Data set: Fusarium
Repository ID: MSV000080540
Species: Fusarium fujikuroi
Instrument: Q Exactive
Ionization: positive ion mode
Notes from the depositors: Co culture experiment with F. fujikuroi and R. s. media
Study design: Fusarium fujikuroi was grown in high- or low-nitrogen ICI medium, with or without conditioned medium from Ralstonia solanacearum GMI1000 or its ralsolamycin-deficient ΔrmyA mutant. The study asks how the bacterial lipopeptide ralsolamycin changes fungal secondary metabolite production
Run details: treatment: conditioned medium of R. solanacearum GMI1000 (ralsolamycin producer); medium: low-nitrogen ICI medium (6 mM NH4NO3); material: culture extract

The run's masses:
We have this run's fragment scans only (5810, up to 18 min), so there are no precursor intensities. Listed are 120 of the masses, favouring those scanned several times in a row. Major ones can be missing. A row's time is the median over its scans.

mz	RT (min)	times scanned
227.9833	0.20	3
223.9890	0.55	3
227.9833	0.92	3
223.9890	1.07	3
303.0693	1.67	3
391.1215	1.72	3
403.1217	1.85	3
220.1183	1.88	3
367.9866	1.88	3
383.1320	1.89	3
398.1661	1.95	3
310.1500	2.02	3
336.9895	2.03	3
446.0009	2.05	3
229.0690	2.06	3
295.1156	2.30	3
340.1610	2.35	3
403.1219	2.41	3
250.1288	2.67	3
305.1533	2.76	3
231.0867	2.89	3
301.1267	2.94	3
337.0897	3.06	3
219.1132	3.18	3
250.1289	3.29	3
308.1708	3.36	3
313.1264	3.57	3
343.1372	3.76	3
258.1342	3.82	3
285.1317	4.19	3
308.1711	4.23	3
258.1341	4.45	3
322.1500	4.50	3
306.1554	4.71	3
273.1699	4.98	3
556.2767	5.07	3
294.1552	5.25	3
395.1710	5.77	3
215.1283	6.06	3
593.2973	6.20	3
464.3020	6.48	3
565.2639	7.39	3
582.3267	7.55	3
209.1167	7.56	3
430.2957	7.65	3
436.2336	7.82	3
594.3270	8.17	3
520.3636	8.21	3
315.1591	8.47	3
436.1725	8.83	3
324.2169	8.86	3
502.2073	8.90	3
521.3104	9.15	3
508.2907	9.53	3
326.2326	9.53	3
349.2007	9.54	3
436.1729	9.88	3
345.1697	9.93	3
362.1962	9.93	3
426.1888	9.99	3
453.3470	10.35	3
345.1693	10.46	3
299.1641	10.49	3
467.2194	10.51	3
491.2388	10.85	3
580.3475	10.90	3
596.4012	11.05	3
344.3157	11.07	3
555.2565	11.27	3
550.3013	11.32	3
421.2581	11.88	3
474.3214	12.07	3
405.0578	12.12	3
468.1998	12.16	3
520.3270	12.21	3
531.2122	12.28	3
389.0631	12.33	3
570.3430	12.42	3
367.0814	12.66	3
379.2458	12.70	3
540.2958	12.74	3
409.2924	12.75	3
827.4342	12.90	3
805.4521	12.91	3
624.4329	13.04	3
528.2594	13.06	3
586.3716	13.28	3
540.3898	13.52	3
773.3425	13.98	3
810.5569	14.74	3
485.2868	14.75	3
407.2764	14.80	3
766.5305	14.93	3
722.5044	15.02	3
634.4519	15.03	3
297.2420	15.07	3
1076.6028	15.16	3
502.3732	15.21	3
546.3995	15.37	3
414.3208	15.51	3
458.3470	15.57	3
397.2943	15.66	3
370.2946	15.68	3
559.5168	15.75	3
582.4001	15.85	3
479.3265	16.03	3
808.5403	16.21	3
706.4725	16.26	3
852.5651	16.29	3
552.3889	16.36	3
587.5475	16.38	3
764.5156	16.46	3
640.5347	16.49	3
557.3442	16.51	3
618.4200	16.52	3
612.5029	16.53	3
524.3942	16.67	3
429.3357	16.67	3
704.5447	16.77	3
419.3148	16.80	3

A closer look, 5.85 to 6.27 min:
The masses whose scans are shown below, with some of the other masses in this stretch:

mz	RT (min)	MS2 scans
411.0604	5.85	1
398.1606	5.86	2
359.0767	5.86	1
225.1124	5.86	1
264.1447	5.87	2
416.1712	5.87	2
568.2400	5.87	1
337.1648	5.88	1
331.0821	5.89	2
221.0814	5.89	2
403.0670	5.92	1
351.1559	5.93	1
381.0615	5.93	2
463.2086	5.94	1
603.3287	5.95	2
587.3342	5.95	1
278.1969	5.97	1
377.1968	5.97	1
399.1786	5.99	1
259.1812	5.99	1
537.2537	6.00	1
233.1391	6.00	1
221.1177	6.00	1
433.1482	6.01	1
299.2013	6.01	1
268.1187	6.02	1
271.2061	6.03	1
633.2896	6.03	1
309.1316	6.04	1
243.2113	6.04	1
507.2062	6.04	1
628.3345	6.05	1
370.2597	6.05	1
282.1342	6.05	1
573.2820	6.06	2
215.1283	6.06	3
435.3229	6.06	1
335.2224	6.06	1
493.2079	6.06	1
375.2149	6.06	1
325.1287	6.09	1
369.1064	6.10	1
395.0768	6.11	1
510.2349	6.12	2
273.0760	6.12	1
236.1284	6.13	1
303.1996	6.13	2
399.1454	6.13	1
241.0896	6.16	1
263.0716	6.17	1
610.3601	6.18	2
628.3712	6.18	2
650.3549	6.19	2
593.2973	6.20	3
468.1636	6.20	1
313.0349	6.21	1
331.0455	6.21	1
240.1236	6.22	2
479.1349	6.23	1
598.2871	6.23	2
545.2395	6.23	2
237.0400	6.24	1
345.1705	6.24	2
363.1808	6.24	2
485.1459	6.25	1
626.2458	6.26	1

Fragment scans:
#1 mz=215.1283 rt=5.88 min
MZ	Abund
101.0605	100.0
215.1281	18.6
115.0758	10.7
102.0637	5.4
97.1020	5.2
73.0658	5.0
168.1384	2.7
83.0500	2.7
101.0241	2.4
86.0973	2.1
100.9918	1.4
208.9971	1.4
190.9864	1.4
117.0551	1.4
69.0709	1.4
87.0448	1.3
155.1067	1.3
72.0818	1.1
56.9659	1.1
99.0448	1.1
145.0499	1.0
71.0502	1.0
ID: Tentative composition C11H19O4+.
Fragment ions:
- 215.1281: precursor
- 115.0758: C6H11O2+ (C5H8O2 lost)
- 101.0605: C5H9O2+ (C6H10O2 lost)
- 97.1020: C7H13+ (C4H6O4 lost)
- 73.0658: C4H9O+ (C7H10O3 lost)

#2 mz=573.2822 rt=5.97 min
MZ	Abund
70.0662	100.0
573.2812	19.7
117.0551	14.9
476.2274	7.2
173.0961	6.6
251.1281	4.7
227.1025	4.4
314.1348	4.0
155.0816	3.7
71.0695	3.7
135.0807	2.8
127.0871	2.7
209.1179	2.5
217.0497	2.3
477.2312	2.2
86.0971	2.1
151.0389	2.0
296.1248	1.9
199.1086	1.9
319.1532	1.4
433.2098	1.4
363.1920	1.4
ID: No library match. No formula scored well. Fragments with one fitting formula: 117.0551 C5H9O3+, 70.0662 C4H8N+.

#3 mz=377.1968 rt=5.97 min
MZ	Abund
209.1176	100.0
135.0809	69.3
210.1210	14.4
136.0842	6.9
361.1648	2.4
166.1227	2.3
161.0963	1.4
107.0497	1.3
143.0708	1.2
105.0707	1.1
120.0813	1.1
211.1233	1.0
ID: Likely Bisphenol A bis(2,3-dihydroxypropyl) ether, CC(C)(c1ccc(OCC(O)CO)cc1)c1ccc(OCC(O)CO)cc1 (C21H28O6, [M+H]+).
Fragment ions:
- 209.1176: C12H17O3+ from *C(C)(C)c1ccc(OCC(O)CO)cc1
Possible structures for C21H28O6 [M+H]+ (probability):
- 84% Bisphenol A bis(2,3-dihydroxypropyl) ether, CC(C)(c1ccc(OCC(O)CO)cc1)c1ccc(OCC(O)CO)cc1
- 16% none of these

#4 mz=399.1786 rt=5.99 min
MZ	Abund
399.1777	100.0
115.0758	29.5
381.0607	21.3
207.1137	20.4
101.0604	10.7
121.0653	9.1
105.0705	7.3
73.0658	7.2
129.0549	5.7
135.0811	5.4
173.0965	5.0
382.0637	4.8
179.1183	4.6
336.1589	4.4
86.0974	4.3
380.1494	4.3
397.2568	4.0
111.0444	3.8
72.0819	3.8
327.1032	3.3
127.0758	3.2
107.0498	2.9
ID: Appears at about the same time as scan 3, and the two masses fit one molecule, C21H28O6, as [M+H]+ there and [M+Na]+ here. Without that clue: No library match. No formula scored well. Fragments with one fitting formula: 127.0758 C7H11O2+, 115.0758 C6H11O2+, 107.0498 C7H7O+, 105.0705 C8H9+, 101.0604 C5H9O2+, 86.0974 C5H12N+, 73.0658 C4H9O+.

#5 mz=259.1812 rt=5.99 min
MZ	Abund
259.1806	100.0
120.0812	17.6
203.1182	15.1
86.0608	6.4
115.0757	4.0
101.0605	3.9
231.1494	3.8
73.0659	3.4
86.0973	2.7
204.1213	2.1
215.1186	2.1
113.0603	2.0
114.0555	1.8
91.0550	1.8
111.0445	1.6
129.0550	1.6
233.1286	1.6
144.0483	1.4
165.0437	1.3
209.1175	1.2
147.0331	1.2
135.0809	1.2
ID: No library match. Formula candidates: C16H23N2O+, score 0.26. Neutral losses: C4H8 to 203.1182. Fragments with one fitting formula: 120.0812 C8H10N+, 91.0550 C7H7+, 86.0973 C5H12N+, 86.0608 C4H8NO+, 73.0659 C4H9O+.

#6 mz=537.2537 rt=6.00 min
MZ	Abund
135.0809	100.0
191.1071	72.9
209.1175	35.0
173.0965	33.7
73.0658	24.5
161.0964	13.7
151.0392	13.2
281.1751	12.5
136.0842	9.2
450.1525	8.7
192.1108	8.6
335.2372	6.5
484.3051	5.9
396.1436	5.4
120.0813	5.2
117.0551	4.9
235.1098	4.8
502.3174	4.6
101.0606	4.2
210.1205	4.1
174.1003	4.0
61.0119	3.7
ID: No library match. No formula scored well. Fragments with one fitting formula: 120.0813 C8H10N+, 73.0658 C4H9O+.

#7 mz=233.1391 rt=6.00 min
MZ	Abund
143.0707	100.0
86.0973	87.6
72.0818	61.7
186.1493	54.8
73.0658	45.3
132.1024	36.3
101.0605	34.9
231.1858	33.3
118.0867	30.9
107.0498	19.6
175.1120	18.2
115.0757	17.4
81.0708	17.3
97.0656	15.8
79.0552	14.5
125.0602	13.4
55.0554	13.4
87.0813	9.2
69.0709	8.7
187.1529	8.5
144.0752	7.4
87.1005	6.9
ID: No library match. No formula scored well. Fragments with one fitting formula: 115.0757 C6H11O2+, 101.0605 C5H9O2+, 97.0656 C6H9O+, 87.0813 C5H11O+, 86.0973 C5H12N+, 81.0708 C6H9+, 73.0658 C4H9O+, 72.0818 C4H10N+, 69.0709 C5H9+.

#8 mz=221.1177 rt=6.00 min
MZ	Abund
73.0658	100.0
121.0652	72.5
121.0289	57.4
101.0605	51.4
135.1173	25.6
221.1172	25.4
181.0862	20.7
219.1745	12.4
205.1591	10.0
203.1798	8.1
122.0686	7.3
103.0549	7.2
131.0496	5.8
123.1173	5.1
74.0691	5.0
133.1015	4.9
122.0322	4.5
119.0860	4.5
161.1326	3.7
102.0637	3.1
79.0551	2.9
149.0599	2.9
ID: Tentative composition C13H17O3+. The call may need more than this one scan.
Fragment ions:
- 221.1172: precursor
- 181.0862: C10H13O3+ (C3H4 lost)
- 135.1173: C10H15+ (C3H2O3 lost)
- 133.1015: C10H13+ (C3H4O3 lost)
- 131.0496: C9H7O+ (C4H10O2 lost)
- 123.1173: C9H15+ (C4H2O3 lost)
- 121.0289: C7H5O2+ (C6H12O lost)
- 119.0860: C9H11+ (C4H6O3 lost)
- 103.0549: C8H7+ (C5H10O3 lost)
- 101.0605: C5H9O2+ (C8H8O lost)
- 73.0658: C4H9O+ (C9H8O2 lost)

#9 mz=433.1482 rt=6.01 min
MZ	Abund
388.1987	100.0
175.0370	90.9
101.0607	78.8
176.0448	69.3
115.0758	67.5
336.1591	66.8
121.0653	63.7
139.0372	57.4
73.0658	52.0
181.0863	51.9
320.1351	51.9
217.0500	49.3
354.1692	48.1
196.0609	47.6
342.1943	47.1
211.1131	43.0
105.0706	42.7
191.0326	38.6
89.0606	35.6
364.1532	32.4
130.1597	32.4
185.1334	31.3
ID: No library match. No formula scored well. Fragments with one fitting formula: 130.1597 C8H20N+, 115.0758 C6H11O2+, 105.0706 C8H9+, 101.0607 C5H9O2+, 89.0606 C4H9O2+, 73.0658 C4H9O+.

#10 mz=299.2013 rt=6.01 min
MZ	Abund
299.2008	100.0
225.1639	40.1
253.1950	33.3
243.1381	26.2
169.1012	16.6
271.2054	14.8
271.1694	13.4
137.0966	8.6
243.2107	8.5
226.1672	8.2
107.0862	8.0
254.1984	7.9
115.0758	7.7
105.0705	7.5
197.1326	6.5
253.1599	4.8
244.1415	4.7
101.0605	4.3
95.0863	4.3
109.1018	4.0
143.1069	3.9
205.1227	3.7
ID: The ion is C20H27O2+. Another ion of the same compound would help confirm this.
Fragment ions:
- 299.2008: precursor
- 271.2054: C19H27O+ (CO lost)
- 271.1694: C18H23O2+ (C2H4 lost)
- 253.1950: C19H25+ (CH2O2 lost)
- 253.1599: C18H21O+ (C2H6O lost)
- 243.2107: C18H27+ (C2O2 lost)
- 243.1381: C16H19O2+ (C4H8 lost)
- 225.1639: C17H21+ (C3H6O2 lost)
- 205.1227: C13H17O2+ (C7H10 lost)
- 197.1326: C15H17+ (C5H10O2 lost)
- 169.1012: C13H13+ (C7H14O2 lost)
- 143.1069: C8H15O2+ (C12H12 lost)
- 137.0966: C9H13O+ (C11H14O lost)
- 115.0758: C6H11O2+ (C14H16 lost)
- 109.1018: C8H13+ (C12H14O2 lost)
- 107.0862: C8H11+ (C12H16O2 lost)
- 105.0705: C8H9+ (C12H18O2 lost)
- 101.0605: C5H9O2+ (C15H18 lost)
- 95.0863: C7H11+

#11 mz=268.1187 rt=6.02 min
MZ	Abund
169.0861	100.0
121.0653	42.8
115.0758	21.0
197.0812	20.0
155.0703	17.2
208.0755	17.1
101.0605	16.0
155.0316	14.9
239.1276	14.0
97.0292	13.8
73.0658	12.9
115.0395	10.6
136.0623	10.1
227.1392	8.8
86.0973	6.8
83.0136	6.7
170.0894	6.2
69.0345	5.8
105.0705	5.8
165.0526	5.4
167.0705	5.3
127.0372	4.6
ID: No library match. Formula candidates: C13H18NO5+, score 0.30. Fragments with one fitting formula: 115.0758 C6H11O2+, 115.0395 C5H7O3+, 105.0705 C8H9+, 101.0605 C5H9O2+, 97.0292 C5H5O2+, 86.0973 C5H12N+, 83.0136 C4H3O2+, 73.0658 C4H9O+, 69.0345 C4H5O+.

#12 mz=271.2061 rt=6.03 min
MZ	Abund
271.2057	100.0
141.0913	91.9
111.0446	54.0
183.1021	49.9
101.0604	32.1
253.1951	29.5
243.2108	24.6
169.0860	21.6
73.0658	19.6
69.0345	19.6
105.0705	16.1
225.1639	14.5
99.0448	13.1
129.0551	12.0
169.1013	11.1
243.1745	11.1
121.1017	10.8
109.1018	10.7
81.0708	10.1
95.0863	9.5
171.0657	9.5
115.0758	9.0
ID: The ion is C19H27O+. May be an in-source fragment.

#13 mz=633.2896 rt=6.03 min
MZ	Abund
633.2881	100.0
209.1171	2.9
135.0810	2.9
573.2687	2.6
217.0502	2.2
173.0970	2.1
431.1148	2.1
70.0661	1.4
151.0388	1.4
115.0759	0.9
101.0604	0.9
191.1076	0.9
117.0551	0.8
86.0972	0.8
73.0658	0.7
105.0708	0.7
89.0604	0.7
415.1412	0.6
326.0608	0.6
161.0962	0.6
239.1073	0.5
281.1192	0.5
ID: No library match. No formula scored well. Neutral losses: C2H4O2 to 573.2687. Fragments with one fitting formula: 117.0551 C5H9O3+, 115.0759 C6H11O2+, 105.0708 C8H9+, 101.0604 C5H9O2+, 89.0604 C4H9O2+, 86.0972 C5H12N+, 73.0658 C4H9O+, 70.0661 C4H8N+.

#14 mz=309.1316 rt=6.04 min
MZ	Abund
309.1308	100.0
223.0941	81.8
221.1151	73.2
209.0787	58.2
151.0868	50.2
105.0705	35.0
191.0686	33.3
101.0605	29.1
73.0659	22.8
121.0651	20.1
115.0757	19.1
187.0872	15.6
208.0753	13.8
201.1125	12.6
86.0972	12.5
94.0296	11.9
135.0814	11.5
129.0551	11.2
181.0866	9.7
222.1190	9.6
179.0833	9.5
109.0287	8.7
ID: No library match. No formula scored well. Fragments with one fitting formula: 129.0551 C6H9O3+, 105.0705 C8H9+, 101.0605 C5H9O2+, 94.0296 C5H4NO+, 86.0972 C5H12N+, 73.0659 C4H9O+.

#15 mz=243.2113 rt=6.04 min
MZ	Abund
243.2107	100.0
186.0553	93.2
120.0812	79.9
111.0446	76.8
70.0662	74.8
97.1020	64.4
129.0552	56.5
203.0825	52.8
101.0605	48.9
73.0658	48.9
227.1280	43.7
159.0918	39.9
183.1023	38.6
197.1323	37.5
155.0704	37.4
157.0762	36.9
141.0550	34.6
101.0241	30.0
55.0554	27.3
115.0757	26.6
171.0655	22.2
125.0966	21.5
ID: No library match. No formula scored well. Fragments with one fitting formula: 97.1020 C7H13+.

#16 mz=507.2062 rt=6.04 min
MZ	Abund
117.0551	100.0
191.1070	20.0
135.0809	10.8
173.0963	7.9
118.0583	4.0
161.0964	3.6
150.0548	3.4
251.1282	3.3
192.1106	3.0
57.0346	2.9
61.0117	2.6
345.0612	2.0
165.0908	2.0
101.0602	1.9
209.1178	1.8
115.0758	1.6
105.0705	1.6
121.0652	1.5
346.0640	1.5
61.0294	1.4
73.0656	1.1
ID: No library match. No formula scored well. Fragments with one fitting formula: 117.0551 C5H9O3+.

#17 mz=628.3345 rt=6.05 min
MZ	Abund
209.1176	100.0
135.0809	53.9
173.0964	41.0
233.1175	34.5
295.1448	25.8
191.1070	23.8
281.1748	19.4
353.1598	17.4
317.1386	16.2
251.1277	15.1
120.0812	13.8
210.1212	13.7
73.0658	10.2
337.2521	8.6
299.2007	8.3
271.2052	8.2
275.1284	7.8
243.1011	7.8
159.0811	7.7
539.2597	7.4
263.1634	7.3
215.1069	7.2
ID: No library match. No formula scored well. Fragments with one fitting formula: 120.0812 C8H10N+, 73.0658 C4H9O+.

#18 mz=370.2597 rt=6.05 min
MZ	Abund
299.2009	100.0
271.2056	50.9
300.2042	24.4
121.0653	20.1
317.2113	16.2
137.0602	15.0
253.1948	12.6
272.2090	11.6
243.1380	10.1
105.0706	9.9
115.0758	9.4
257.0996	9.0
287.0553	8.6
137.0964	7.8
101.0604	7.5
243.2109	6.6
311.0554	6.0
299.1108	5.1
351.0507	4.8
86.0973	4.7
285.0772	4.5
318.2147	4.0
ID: Likely formula C20H32O5 ([M+NH4]+, ion C20H36NO5+).
Fragment ions:
- 317.2113: C20H29O3+ (2 H2O + NH3 lost)
- 299.2009: C20H27O2+
- 271.2056: C19H27O+
- 253.1948: C19H25+
- 243.2109: C18H27+
- 137.0964: C9H13O+
- 137.0602: C8H9O2+
- 115.0758: C6H11O2+
- 105.0706: C8H9+
- 101.0604: C5H9O2+

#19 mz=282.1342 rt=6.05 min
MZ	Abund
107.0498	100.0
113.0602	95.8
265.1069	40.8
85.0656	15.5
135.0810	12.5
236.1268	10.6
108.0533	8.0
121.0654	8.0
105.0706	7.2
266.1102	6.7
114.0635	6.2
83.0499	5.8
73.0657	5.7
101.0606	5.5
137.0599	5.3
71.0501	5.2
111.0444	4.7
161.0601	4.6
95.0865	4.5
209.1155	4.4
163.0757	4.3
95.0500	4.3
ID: Tentative composition C14H20NO5+.
Fragment ions:
- 265.1069: C14H17O5+ (NH3 lost)
- 163.0757: C10H11O2+ (C4H9NO3 lost)
- 161.0601: C10H9O2+ (C4H11NO3 lost)
- 137.0599: C8H9O2+ (C6H11NO3 lost)
- 113.0602: C6H9O2+ (C8H11NO3 lost)
- 111.0444: C6H7O2+ (C8H13NO3 lost)
- 107.0498: C7H7O+ (C7H13NO4 lost)
- 105.0706: C8H9+ (C6H11NO5 lost)
- 101.0606: C5H9O2+ (C9H11NO3 lost)
- 95.0865: C7H11+ (C7H9NO5 lost)
- 95.0500: C6H7O+ (C8H13NO4 lost)
- 85.0656: C5H9O+ (C9H11NO4 lost)
- 83.0499: C5H7O+ (C9H13NO4 lost)
- 73.0657: C4H9O+
- 71.0501: C4H7O+

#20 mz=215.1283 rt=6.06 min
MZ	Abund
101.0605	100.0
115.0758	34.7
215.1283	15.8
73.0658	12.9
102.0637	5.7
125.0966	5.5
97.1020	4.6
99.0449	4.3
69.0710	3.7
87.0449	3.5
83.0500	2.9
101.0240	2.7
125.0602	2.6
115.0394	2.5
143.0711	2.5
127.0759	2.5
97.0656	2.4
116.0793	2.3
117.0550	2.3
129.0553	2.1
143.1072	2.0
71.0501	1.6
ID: Tentative composition C11H19O4+.
Fragment ions:
- 215.1283: precursor
- 125.0966: C8H13O+ (C3H6O3 lost)
- 115.0758: C6H11O2+ (C5H8O2 lost)
- 101.0605: C5H9O2+ (C6H10O2 lost)
- 99.0449: C5H7O2+ (C6H12O2 lost)
- 97.1020: C7H13+ (C4H6O4 lost)
- 73.0658: C4H9O+ (C7H10O3 lost)

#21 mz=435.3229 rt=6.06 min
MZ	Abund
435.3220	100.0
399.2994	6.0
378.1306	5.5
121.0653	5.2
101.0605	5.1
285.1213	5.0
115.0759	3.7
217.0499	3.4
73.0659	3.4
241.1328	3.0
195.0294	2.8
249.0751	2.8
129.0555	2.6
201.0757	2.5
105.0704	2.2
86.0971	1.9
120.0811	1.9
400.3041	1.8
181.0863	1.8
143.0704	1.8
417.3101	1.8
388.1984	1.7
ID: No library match. No formula scored well. Fragments with one fitting formula: 129.0555 C6H9O3+, 120.0811 C8H10N+, 115.0759 C6H11O2+, 105.0704 C8H9+, 101.0605 C5H9O2+, 86.0971 C5H12N+.

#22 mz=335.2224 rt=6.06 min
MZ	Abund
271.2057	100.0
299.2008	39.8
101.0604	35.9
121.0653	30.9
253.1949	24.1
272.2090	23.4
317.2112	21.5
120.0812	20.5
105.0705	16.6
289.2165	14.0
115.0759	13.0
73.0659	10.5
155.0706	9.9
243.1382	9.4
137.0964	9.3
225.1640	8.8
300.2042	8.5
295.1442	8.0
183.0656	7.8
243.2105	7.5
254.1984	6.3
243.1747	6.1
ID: Comes out with scan 18, and the two masses fit one molecule, C20H32O5, as [M+NH4]+ there and [M+H-H2O]+ here. The ion is then C20H31O4+.
Fragment ions:
- 317.2112: C20H29O3+ (H2O lost)
- 299.2008: C20H27O2+ (2 H2O lost)
- 289.2165: C19H29O2+ (CH2O2 lost)
- 271.2057: C19H27O+ (CH2O2 + H2O lost)
- 253.1949: C19H25+
- 243.2105: C18H27+ (C2H4O4 lost)
- 243.1747: C17H23O+ (C3H8O3 lost)
- 225.1640: C17H21+
- 183.0656: C9H11O4+ (C11H20 lost)
- 155.0706: C8H11O3+ (C12H20O lost)
- 137.0964: C9H13O+ (C11H18O3 lost)
- 115.0759: C6H11O2+
- 105.0705: C8H9+
- 101.0604: C5H9O2+
- 73.0659: C4H9O+

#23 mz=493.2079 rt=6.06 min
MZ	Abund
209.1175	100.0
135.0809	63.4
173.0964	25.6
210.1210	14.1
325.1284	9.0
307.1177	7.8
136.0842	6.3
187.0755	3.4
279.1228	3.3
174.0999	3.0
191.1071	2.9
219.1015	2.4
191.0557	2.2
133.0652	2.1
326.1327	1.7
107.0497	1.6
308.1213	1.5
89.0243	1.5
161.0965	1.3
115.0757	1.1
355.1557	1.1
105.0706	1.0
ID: Tentative composition C25H33O10+. Another ion of the same compound would help confirm this.
Fragment ions:
- 325.1284: C16H21O7+ (C9H12O3 lost)
- 307.1177: C16H19O6+ (C9H14O4 lost)
- 209.1175: C12H17O3+
- 173.0964: C12H13O+

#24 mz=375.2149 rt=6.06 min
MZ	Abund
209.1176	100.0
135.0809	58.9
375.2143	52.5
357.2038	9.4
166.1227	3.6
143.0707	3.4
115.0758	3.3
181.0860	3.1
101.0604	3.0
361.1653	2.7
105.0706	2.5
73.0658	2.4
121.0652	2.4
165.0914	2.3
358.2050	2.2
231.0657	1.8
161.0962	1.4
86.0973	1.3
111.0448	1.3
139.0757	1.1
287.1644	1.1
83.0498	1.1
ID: Elutes with scan 18, and the two masses fit one molecule, C20H32O5, as [M+NH4]+ there and [M+Na]+ here. So this ion is probably C20H32NaO5+.
Fragment ions:
- 375.2143: precursor
- 357.2038: C20H30NaO4+ (H2O lost)
- 209.1176: C12H17O3+ (C8H15NaO2 lost)

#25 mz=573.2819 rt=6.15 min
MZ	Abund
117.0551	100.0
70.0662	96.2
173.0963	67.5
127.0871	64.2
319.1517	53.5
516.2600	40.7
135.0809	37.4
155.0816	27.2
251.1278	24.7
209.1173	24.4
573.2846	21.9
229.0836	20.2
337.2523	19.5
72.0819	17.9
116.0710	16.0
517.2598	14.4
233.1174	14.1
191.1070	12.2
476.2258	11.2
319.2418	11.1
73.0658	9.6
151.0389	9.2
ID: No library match. No formula scored well. Fragments with one fitting formula: 127.0871 C6H11N2O+, 117.0551 C5H9O3+, 116.0710 C5H10NO2+, 73.0658 C4H9O+, 72.0819 C4H10N+, 70.0662 C4H8N+.

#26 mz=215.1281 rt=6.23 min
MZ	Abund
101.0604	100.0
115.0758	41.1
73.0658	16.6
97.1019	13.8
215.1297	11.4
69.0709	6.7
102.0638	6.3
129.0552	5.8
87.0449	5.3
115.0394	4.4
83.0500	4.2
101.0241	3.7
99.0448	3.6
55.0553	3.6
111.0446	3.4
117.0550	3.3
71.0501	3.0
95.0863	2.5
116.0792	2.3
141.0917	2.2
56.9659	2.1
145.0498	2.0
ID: Tentative composition C11H19O4+.
Fragment ions:
- 215.1297: precursor
- 129.0552: C6H9O3+ (C5H10O lost)
- 115.0758: C6H11O2+ (C5H8O2 lost)
- 115.0394: C5H7O3+ (C6H12O lost)
- 101.0604: C5H9O2+ (C6H10O2 lost)
- 97.1019: C7H13+ (C4H6O4 lost)
- 87.0449: C4H7O2+ (C7H12O2 lost)
- 83.0500: C5H7O+ (C6H12O3 lost)
- 73.0658: C4H9O+ (C7H10O3 lost)
- 69.0709: C5H9+ (C6H10O4 lost)

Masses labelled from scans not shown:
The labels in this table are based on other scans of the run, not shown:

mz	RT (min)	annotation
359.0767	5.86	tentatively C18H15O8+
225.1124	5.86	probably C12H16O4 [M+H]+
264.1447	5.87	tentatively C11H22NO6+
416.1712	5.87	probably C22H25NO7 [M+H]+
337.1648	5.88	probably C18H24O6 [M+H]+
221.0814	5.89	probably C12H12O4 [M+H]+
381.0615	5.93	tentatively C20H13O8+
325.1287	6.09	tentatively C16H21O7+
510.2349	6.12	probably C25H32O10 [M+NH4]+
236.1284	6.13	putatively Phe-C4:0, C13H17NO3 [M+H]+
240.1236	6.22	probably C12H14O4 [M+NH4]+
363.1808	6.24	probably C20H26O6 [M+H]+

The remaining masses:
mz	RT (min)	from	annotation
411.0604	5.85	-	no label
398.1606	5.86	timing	probably [M+H-H2O]+ of the molecule that gives 416.1712 (C22H25NO7)
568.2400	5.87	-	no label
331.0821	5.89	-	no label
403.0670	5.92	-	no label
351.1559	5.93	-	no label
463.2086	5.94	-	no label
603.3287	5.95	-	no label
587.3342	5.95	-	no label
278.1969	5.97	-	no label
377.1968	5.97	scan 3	likely Bisphenol A bis(2,3-dihydroxypropyl) ether, C21H28O6 [M+H]+, usually a lab contaminant
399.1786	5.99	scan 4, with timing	probably [M+Na]+ of the molecule that gives 377.1968 (likely Bisphenol A bis(2,3-dihydroxypropyl) ether), usually a lab contaminant
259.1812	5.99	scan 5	no label
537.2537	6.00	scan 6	no label
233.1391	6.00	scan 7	no label
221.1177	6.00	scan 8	tentatively C13H17O3+
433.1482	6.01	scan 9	no label
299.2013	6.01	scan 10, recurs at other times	probably C20H27O2+ (perhaps background, or a peak's tail)
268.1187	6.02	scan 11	no label
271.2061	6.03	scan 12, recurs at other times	probably C19H27O+ (perhaps background, or a peak's tail)
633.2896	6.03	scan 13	no label
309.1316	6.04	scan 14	no label
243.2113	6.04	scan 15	no label
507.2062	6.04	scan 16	no label
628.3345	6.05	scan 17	no label
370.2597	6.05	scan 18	probably C20H32O5 [M+NH4]+
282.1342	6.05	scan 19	tentatively C14H20NO5+
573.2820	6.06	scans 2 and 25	no label
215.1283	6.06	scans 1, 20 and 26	tentatively C11H19O4+
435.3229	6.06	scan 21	no label
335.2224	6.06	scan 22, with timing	probably [M+H-H2O]+ of the molecule that gives 370.2597 (C20H32O5)
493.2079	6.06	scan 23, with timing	probably [M+H]+ of the molecule that gives 510.2349 (C25H32O10)
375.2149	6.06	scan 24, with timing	probably [M+Na]+ of the molecule that gives 370.2597 (C20H32O5)
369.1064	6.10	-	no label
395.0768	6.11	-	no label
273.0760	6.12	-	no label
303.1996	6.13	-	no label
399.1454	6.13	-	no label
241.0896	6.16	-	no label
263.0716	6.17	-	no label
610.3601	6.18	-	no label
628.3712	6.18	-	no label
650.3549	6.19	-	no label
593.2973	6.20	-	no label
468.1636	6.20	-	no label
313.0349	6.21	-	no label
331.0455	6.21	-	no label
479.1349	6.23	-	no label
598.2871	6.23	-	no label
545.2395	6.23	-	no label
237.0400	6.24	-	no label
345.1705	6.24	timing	probably [M+H-H2O]+ of the molecule that gives 363.1808 (C20H26O6)
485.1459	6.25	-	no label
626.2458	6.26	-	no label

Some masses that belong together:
- At 5.87 min, 2 masses probably come from one molecule, C22H25NO7: 416.1712 [M+H]+ and 398.1606 [M+H-H2O]+.
- At 5.97 min, 2 masses probably come from one molecule, likely Bisphenol A bis(2,3-dihydroxypropyl) ether (C21H28O6), usually a lab contaminant: 377.1968 [M+H]+ and 399.1786 [M+Na]+.
- At 6.05 min, 3 masses probably come from one molecule, C20H32O5: 370.2597 [M+NH4]+, 375.2149 [M+Na]+ and 335.2224 [M+H-H2O]+.
- At 6.12 min, 2 masses probably come from one molecule, C25H32O10: 510.2349 [M+NH4]+ and 493.2079 [M+H]+.
- At 6.24 min, 2 masses probably come from one molecule, C20H26O6: 363.1808 [M+H]+ and 345.1705 [M+H-H2O]+.